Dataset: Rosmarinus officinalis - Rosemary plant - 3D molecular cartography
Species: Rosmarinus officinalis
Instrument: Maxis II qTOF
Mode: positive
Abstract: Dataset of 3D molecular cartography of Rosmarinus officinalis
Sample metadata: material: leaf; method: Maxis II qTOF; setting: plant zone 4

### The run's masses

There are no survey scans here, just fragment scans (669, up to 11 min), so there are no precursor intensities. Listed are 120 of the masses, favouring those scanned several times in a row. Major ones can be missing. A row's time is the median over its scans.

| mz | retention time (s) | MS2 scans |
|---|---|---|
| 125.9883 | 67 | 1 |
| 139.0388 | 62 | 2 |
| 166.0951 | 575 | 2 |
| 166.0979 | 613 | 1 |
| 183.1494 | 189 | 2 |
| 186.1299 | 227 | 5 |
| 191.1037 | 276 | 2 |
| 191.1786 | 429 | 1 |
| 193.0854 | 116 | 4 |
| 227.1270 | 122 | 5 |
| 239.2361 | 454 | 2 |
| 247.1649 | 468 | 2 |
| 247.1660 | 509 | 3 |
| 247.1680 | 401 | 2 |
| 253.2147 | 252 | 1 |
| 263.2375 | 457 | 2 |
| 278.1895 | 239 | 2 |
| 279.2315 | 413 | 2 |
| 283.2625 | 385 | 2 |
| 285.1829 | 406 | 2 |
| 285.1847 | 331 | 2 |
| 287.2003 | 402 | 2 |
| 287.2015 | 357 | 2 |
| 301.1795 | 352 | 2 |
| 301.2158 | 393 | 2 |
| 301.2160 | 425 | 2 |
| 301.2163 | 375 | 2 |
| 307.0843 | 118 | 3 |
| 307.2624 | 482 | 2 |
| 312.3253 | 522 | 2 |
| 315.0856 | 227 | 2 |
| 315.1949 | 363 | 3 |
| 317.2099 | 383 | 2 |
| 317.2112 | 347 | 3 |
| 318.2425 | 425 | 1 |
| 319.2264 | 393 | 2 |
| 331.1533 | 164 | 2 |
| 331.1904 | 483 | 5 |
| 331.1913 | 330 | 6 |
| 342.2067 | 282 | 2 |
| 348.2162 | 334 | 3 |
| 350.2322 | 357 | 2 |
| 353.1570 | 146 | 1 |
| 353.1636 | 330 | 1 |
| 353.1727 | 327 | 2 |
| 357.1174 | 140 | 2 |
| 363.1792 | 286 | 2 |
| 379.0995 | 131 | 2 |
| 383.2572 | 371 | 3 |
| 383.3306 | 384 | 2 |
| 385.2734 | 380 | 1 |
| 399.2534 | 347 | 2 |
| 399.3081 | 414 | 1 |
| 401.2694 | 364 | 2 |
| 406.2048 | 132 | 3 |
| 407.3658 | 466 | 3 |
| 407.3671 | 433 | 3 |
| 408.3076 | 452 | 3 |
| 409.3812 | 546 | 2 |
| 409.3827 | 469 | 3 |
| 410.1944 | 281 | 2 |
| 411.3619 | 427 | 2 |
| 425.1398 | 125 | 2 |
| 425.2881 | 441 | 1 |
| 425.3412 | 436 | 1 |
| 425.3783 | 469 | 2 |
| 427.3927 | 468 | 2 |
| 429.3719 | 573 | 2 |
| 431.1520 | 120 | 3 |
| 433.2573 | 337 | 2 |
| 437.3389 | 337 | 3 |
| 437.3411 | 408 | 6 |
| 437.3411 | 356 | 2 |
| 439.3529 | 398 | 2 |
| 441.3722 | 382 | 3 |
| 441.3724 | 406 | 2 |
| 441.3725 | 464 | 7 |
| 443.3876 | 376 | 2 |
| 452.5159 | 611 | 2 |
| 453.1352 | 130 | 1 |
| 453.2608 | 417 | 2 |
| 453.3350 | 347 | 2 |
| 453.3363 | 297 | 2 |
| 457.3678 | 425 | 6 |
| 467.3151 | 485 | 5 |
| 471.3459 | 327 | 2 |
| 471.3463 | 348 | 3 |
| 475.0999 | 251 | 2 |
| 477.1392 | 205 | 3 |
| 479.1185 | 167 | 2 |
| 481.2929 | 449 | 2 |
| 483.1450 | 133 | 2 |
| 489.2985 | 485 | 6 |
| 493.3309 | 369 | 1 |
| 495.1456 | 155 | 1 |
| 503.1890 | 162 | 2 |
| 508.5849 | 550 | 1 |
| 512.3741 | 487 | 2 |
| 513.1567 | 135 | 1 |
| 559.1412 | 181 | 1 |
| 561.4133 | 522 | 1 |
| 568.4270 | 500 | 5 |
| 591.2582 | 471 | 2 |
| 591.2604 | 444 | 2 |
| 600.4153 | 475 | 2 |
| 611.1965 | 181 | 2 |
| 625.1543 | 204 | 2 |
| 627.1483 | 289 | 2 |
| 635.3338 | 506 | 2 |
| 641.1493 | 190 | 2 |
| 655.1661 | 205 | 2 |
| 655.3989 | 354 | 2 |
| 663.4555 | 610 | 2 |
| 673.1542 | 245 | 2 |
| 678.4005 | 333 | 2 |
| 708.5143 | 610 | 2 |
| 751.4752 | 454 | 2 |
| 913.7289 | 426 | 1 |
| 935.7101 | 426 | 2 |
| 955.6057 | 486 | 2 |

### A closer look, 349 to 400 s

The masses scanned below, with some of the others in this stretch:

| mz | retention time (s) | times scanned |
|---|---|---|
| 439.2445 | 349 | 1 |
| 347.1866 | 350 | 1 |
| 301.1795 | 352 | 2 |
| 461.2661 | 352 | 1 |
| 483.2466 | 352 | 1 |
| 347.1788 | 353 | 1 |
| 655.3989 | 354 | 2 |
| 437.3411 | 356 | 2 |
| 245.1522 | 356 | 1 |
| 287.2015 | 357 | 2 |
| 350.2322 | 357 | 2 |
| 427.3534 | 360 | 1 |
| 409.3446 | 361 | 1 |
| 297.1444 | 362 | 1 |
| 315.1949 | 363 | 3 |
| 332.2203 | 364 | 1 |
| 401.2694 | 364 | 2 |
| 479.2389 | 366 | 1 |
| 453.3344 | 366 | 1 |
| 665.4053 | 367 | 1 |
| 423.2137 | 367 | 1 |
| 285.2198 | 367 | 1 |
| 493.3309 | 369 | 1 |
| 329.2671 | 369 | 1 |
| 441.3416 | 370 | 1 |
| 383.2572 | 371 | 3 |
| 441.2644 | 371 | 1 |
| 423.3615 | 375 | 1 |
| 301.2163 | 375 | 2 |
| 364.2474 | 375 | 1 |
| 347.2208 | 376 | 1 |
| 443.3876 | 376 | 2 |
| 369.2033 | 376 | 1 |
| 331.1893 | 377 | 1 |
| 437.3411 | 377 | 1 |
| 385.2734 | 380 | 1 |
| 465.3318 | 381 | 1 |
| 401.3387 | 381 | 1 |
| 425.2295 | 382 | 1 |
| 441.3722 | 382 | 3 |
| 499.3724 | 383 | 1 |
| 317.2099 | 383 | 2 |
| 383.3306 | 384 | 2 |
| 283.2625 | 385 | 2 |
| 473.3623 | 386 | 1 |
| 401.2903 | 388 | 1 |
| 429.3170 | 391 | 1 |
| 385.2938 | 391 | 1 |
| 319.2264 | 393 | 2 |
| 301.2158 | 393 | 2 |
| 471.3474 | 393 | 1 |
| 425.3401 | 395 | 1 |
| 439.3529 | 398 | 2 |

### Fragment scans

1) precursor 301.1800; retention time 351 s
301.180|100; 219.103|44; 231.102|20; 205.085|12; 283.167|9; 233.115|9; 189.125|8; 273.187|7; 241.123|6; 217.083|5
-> The ion is C19H25O3+. (p = 0.94).
Assigned peaks: 205.085 C12H13O3+; 219.103 C13H15O3+; 231.102 C14H15O3+; 241.123 C16H17O2+; 283.167 C19H23O2+; 301.180 C19H25O3+ precursor

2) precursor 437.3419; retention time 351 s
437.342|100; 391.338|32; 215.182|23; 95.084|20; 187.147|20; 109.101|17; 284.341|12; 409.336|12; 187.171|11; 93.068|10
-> Tentative composition C30H45O2+.

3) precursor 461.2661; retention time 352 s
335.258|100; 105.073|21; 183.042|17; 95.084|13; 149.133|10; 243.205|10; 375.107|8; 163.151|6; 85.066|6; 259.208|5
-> Ion C23H42O7P+, likely [M+H]+ of C23H41O7P; structure open. (p = 0.72). Class: Glycerophospholipids.
Chance of each structure for C23H41O7P [M+H]+: CCC=CCC=CCC=CCCCCCCCC(=O)OCC(O)COP(=O)(O)OCC: 0.39; CCCCCC=CCC=CCC=CCCCCC(=O)OCC(O)COP(=O)(O)OCC: 0.17; none of these: 0.44
Assigned peaks: 85.066 C5H9O+; 95.084 C7H11+; 149.133 C11H17+; 183.042 C5H12O5P+; 335.258 C21H35O3+

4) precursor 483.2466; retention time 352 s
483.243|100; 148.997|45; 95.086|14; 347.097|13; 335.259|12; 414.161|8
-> Elutes with scan 3, and together they fit one molecule, C23H41O7P, as [M+H]+ there and [M+Na]+ here. That would make the ion C23H41NaO7P+.
Assigned peaks: 95.086 C7H11+; 148.997 C2H7NaO4P+; 335.259 C21H35O3+; 483.243 C23H41NaO7P+ precursor

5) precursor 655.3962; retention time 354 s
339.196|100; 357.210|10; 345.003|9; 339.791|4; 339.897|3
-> Tentative composition C40H56NaO6+. (p = 0.59).
Assigned peaks: 339.196 C22H27O3+

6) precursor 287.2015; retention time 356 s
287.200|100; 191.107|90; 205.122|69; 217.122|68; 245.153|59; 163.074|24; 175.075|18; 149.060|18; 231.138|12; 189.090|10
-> The ion is C19H27O2+. (p = 0.99). Class: Prenol lipids. Possibly formed in the source.
Assigned peaks: 149.060 C9H9O2+; 163.074 C10H11O2+; 175.075 C11H11O2+; 189.090 C12H13O2+; 191.107 C12H15O2+; 205.122 C13H17O2+; 217.122 C14H17O2+; 231.138 C15H19O2+; 245.153 C16H21O2+; 287.200 C19H27O2+ precursor

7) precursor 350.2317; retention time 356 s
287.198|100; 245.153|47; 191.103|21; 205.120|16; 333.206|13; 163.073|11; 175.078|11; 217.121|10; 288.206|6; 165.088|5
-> Likely Carnosic acid, CC(C)c1cc2c(c(O)c1O)C1(C(=O)O)CCCC(C)(C)C1CC2 (C20H28O4, [M+NH4]+). (p = 0.72). Class: Prenol lipids.
Chance of each structure for C20H28O4 [M+NH4]+: Carnosic acid, CC(C)c1cc2c(c(O)c1O)C1(C(=O)O)CCCC(C)(C)C1CC2: 0.72; CC(C)c1cc(O)c2c(c1O)CCC1C(C)(C)CCCC21C(=O)O: 0.07; CC(C)c1cc2c(c(O)c1O)C1(OC=O)CCCC(C)(C)C1CC2: 0.05; none of these: 0.16
Assigned peaks: 217.121 C14H17O2+; 245.153 C16H21O2+; 287.198 C19H27O2+ (piece *C12CCCC(C)(C)C1CCc1cc(C(C)C)c(O)c(O)c12); 333.206 C20H29O4+

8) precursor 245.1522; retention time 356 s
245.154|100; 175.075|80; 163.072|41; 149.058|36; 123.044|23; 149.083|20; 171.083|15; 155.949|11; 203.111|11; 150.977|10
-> Tentative composition C16H21O2+. This scan alone may not settle the call.

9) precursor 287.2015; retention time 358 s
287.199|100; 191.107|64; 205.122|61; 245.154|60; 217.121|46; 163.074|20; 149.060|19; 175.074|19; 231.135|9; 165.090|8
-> The ion is C19H27O2+. (p = 0.99). Class: Prenol lipids. Possibly formed in the source.
Assigned peaks: 149.060 C9H9O2+; 163.074 C10H11O2+; 165.090 C10H13O2+; 175.074 C11H11O2+; 191.107 C12H15O2+; 205.122 C13H17O2+; 217.121 C14H17O2+; 245.154 C16H21O2+; 287.199 C19H27O2+ precursor

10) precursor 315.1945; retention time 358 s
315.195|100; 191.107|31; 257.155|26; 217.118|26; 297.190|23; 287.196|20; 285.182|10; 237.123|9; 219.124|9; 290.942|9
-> Tentative composition C20H27O3+.

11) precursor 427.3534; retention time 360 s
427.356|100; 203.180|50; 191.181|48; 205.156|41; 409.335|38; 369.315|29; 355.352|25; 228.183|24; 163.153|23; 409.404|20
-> Tentative composition C29H47O2+. Possibly formed in the source. Some main peaks are unassigned, so the spectrum may be mixed.

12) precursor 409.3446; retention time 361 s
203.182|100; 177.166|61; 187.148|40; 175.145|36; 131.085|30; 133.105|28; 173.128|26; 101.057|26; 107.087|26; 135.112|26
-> Low-mass fragments fit 131.085 C10H11+. Formula: undetermined. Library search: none.

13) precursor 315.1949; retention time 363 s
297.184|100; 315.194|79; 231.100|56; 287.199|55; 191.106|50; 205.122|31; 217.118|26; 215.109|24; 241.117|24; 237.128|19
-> The ion is C20H27O3+. (p = 1.00).
Assigned peaks: 191.106 C12H15O2+; 205.122 C13H17O2+; 231.100 C14H15O3+; 237.128 C17H17O+; 287.199 C19H27O2+; 297.184 C20H25O2+; 315.194 C20H27O3+ precursor

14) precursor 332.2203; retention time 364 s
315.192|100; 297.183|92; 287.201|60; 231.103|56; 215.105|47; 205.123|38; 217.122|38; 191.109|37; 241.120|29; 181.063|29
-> Tentative composition C20H30NO3+. (p = 0.55).
Assigned peaks: 205.123 C13H17O2+; 215.105 C14H15O2+; 217.122 C14H17O2+; 231.103 C14H15O3+; 287.201 C19H27O2+; 297.183 C20H25O2+

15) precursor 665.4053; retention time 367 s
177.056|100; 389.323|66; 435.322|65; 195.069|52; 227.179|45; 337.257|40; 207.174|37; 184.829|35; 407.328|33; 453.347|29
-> Tentative composition C40H57O8+. (p = 0.75).
Chance of each structure for C40H56O8 [M+H]+: 3-O-trans-Feruloyleuscaphic acid, COc1cc(C=CC(=O)OC2C(O)CC3(C)C(CCC4(C)C3CC=C3C5C(C(=O)O)(CCC(C)C5(C)O)CCC34C)C2(C)C)ccc1O: 0.10; COc1cc(C=CC(=O)OC2C(O)CC3(C)C(CCC4(C)C3CC=C3C5C(C)C(C)CCC5(C(=O)O)CCC34C)C2(C)CO)ccc1O: 0.03; none of these: 0.87
Assigned peaks: 207.174 C14H23O+; 227.179 C17H23+; 337.257 C17H37O6+; 389.323 C22H45O5+; 407.328 C29H43O+; 435.322 C30H43O2+; 453.347 C34H45+

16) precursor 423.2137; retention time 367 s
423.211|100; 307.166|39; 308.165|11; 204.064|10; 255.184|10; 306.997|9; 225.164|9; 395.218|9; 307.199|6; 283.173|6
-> Mass differences fit CO to 395.218. Formula candidates: C21H31N2O7+ 0.10. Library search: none.

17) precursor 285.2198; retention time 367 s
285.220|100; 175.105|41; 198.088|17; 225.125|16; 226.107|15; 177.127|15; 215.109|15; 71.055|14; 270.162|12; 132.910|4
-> Tentative composition C20H29O+. This scan alone may not settle the call.

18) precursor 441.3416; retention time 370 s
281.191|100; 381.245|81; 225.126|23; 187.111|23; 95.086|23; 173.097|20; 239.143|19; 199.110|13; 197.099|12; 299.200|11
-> Low-mass fragments fit 95.086 C7H11+. Formula: undetermined. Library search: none.

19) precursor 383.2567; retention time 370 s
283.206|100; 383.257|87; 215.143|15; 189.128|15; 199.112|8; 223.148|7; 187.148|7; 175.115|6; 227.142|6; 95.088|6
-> Tentative composition C25H35O3+. (p = 0.82).
Assigned peaks: 187.148 C14H19+; 189.128 C13H17O+; 199.112 C14H15O+; 215.143 C15H19O+; 223.148 C17H19+; 227.142 C16H19O+; 283.206 C20H27O+; 383.257 C25H35O3+ precursor

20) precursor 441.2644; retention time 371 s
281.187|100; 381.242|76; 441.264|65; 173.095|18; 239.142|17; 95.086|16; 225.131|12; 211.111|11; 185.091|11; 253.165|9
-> Tentative composition C27H37O5+. This scan alone may not settle the call. (p = 0.81).
Assigned peaks: 95.086 C7H11+; 173.095 C12H13O+; 211.111 C15H15O+; 239.142 C17H19O+; 281.187 C20H25O+; 381.242 C25H33O3+; 441.264 C27H37O5+ precursor

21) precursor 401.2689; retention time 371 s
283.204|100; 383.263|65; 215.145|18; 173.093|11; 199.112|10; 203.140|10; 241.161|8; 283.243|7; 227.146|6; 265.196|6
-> Tentative composition C25H37O4+. This scan alone may not settle the call. (p = 0.88).
Assigned peaks: 199.112 C14H15O+; 265.196 C20H25+; 283.204 C20H27O+; 283.243 C21H31+

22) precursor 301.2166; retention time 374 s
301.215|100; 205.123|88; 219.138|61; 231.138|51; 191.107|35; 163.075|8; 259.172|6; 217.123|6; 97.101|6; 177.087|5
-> The ion is C20H29O2+. (p = 1.00).
Chance of each structure for C20H28O2 [M+H]+: C=C(C)c1cc2c(c(OC)c1O)C1(C)CCCC(C)(C)C1C2: 0.09; COc1c(C(C)C)cc2c(c1O)C1=C(CC2)C(C)(C)CCC1 (in silico): 0.03; none of these: 0.88
Assigned peaks: 97.101 C7H13+; 163.075 C10H11O2+; 191.107 C12H15O2+; 205.123 C13H17O2+; 217.123 C14H17O2+; 219.138 C14H19O2+; 231.138 C15H19O2+; 301.215 C20H29O2+ precursor

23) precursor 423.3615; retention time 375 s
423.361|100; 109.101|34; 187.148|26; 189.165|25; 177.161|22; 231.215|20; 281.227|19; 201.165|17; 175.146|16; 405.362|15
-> Tentative composition C30H47O+.

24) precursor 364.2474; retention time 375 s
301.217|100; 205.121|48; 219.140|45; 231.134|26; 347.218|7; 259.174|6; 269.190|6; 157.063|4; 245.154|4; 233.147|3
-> The ion is C21H34NO4+. Another ion of the same compound would help confirm this. (p = 0.95).
Assigned peaks: 157.063 C11H9O+; 205.121 C13H17O2+; 245.154 C16H21O2+; 269.190 C19H25O+; 301.217 C20H29O2+

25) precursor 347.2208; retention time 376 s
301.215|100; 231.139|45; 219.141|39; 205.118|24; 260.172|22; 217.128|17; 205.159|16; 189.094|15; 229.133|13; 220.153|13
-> Ion C21H31O4+, likely [M+H]+ of C21H30O4; structure open. (p = 0.95).
Chance of each structure for C21H30O4 [M+H]+: COC(=O)C12CCCC(C)(C)C1CCc1cc(C(C)C)c(O)c(O)c12: 0.13; COc1c(C(C)C)cc2c(c1O)C1(C(=O)O)CCCC(C)(C)C1CC2: 0.08; none of these: 0.79
Assigned peaks: 205.159 C14H21O+; 231.139 C15H19O2+; 301.215 C20H29O2+

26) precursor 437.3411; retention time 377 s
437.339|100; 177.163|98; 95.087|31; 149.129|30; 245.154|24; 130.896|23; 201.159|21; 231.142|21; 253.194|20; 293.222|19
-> Tentative composition C30H45O2+.

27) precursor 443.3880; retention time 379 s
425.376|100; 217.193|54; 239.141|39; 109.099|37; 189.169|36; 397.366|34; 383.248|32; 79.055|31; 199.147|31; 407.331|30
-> The ion is C30H51O2+. Some main peaks are unassigned, so the spectrum may be mixed.

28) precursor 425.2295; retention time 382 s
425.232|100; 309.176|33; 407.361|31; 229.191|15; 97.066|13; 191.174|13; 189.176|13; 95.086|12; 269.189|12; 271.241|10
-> Tentative composition C24H34NaO5+.

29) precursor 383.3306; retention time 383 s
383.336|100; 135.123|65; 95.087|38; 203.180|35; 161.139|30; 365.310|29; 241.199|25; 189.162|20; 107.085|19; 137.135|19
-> Low-mass fragments fit 161.139 C6H17N4O+, 107.085 C8H11+. Formula: undetermined. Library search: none.

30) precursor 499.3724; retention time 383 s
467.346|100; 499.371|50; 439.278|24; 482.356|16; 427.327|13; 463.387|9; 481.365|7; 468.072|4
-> Mass differences fit CH4O to 467.346. Formula candidates: C27H51N2O6+ 0.20. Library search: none.

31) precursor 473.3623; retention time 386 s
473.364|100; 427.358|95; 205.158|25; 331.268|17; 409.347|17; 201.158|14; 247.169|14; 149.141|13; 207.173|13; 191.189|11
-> The ion is C30H49O4+. (p = 1.00). Class: Prenol lipids.
Chance of each structure for C30H48O4 [M+H]+: Maslinic acid, CC1(C)CCC2(C(=O)O)CCC3(C)C(=CCC4C5(C)CC(O)C(O)C(C)(C)C5CCC43C)C2C1: 0.10; Hederagenin, CC1(C)CCC2(C(=O)O)CCC3(C)C(=CCC4C5(C)CCC(O)C(C)(CO)C5CCC43C)C2C1: 0.07; Corosolic acid, CC1CCC2(C(=O)O)CCC3(C)C(=CCC4C5(C)CC(O)C(O)C(C)(C)C5CCC43C)C2C1C: 0.04; none of these: 0.79
Assigned peaks: 205.158 C14H21O+; 207.173 C14H23O+; 247.169 C16H23O2+; 409.347 C29H45O+; 427.358 C29H47O2+; 473.364 C30H49O4+ precursor

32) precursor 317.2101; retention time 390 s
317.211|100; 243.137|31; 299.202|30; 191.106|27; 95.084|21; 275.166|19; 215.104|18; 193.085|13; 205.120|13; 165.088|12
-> The ion is C20H29O3+. (p = 1.00).
Assigned peaks: 95.084 C7H11+; 191.106 C12H15O2+; 193.085 C11H13O3+; 243.137 C16H19O2+; 275.166 C17H23O3+; 299.202 C20H27O2+; 317.211 C20H29O3+ precursor

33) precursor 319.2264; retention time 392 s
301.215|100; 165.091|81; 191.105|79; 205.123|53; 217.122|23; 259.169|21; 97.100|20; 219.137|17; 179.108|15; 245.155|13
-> The ion is C20H31O3+. (p = 1.00). Class: Prenol lipids.
Assigned peaks: 165.091 C10H13O2+; 179.108 C11H15O2+; 191.105 C12H15O2+; 205.123 C13H17O2+; 217.122 C14H17O2+; 219.137 C14H19O2+; 259.169 C17H23O2+; 301.215 C20H29O2+

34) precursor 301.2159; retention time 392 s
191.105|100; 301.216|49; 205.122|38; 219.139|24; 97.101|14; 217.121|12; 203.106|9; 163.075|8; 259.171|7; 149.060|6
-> The ion is C20H29O2+. (p = 1.00). Class: Prenol lipids.
Chance of each structure for C20H28O2 [M+H]+: Sugiol, CC(C)c1cc2c(cc1O)C1(C)CCCC(C)(C)C1CC2=O: 0.08; CC(C)C1=CC2=C(C(=O)C1=O)C1(C)CCCC(C)(C)C1CC2: 0.04; none of these: 0.88
Assigned peaks: 97.101 C7H13+; 149.060 C9H9O2+; 163.075 C10H11O2+; 191.105 C12H15O2+; 203.106 C13H15O2+; 205.122 C13H17O2+; 217.121 C14H17O2+; 219.139 C14H19O2+; 301.216 C20H29O2+ precursor

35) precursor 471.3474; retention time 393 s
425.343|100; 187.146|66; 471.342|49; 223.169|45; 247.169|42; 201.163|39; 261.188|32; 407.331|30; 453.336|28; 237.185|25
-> The ion is C30H47O4+. (p = 0.99).
Chance of each structure for C30H46O4 [M+H]+: C=C(C)C1CCC2(C)C(CC=C3C4C(C)C(C)CCC4(C(=O)O)CCC32C)C1(C)CCC(=O)O: 0.06; C=C(C)C1CCC2(C(=O)O)CCC3(C)C(CCC4C(C)(CCC(=O)O)C(C(=C)C)CCC43C)C12: 0.05; C=C(C)C1CCC2=C(CCC3(C)C4CC(C)(C(=O)O)CCC4(C)CCC23C)C1(C)CCC(=O)O: 0.03; Koetjapic acid, C=C(C)C1CCC2(C)C(CC=C3C4CC(C)(C(=O)O)CCC4(C)CCC32C)C1(C)CCC(=O)O: 0.03; Gypsogenin, CC1(C)CCC2(C(=O)O)CCC3(C)C(=CCC4C5(C)CCC(O)C(C)(C=O)C5CCC43C)C2C1: 0.03; none of these: 0.80
Assigned peaks: 201.163 C15H21+; 223.169 C14H23O2+; 237.185 C15H25O2+; 247.169 C16H23O2+; 407.331 C29H43O+; 425.343 C29H45O2+; 453.336 C30H45O3+; 471.342 C30H47O4+ precursor

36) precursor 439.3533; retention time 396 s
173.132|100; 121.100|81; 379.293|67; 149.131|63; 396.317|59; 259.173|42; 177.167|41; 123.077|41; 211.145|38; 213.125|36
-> Low-mass fragments fit 173.132 C13H17+. Formula candidates: C25H47N2O4+ 0.30. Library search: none.

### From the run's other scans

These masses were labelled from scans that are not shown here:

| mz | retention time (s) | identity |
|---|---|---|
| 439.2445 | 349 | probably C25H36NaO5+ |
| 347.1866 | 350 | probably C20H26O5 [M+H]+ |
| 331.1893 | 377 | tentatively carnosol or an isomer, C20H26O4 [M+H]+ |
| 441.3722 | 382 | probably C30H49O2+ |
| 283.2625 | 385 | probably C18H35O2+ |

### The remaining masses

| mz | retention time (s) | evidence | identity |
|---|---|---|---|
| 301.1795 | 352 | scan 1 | C19H25O3+ |
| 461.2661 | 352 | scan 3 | probably C23H41O7P [M+H]+ |
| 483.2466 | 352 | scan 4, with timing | probably [M+Na]+ of the molecule that gives 461.2661 (C23H41O7P) |
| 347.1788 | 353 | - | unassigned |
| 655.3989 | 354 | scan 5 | tentatively C40H56NaO6+ |
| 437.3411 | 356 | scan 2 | tentatively C30H45O2+ |
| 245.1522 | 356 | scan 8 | tentatively C16H21O2+ |
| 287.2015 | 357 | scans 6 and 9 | C19H27O2+ |
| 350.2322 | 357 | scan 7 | likely Carnosic acid, C20H28O4 [M+NH4]+ |
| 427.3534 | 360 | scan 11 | tentatively C29H47O2+ (the spectrum may be mixed) |
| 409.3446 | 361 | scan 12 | unassigned |
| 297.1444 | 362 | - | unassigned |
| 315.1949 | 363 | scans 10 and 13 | tentatively C20H27O3+ |
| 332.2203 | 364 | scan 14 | tentatively C20H30NO3+ |
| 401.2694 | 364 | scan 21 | tentatively C25H37O4+ |
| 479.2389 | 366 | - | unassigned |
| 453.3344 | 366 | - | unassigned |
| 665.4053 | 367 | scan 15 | tentatively C40H57O8+ |
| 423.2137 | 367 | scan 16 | unassigned |
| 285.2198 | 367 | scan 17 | tentatively C20H29O+ |
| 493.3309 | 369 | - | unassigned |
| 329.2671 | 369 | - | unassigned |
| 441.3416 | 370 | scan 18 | unassigned |
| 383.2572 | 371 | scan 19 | tentatively C25H35O3+ |
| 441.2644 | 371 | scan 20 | tentatively C27H37O5+ |
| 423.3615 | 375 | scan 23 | tentatively C30H47O+ |
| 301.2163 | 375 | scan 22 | C20H29O2+ |
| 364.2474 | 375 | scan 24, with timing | probably [M+NH4]+ of the molecule that gives 347.2208 (C21H30O4) |
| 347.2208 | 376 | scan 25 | probably C21H30O4 [M+H]+ |
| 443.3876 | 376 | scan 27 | probably C30H51O2+ (the spectrum may be mixed) |
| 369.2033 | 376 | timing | probably [M+Na]+ of the molecule that gives 347.2208 (C21H30O4) |
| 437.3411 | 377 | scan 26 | tentatively C30H45O2+ |
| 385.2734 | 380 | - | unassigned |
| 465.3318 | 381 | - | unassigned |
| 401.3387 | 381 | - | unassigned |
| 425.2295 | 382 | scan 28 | tentatively C24H34NaO5+ |
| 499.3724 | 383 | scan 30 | unassigned |
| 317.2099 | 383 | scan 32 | C20H29O3+ |
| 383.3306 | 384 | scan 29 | unassigned |
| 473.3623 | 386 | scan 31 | C30H49O4+ |
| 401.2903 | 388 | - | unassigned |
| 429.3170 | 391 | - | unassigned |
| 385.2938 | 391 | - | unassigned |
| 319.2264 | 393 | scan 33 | C20H31O3+ |
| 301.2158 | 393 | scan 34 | C20H29O2+ |
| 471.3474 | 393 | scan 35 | C30H47O4+ |
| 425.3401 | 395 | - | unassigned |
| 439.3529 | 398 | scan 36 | unassigned |

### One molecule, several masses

- At 352 s, 2 masses probably come from one molecule, C23H41O7P: 461.2661 [M+H]+ and 483.2466 [M+Na]+.
- At 376 s, 3 masses probably come from one molecule, C21H30O4: 347.2208 [M+H]+, 369.2033 [M+Na]+ and 364.2474 [M+NH4]+.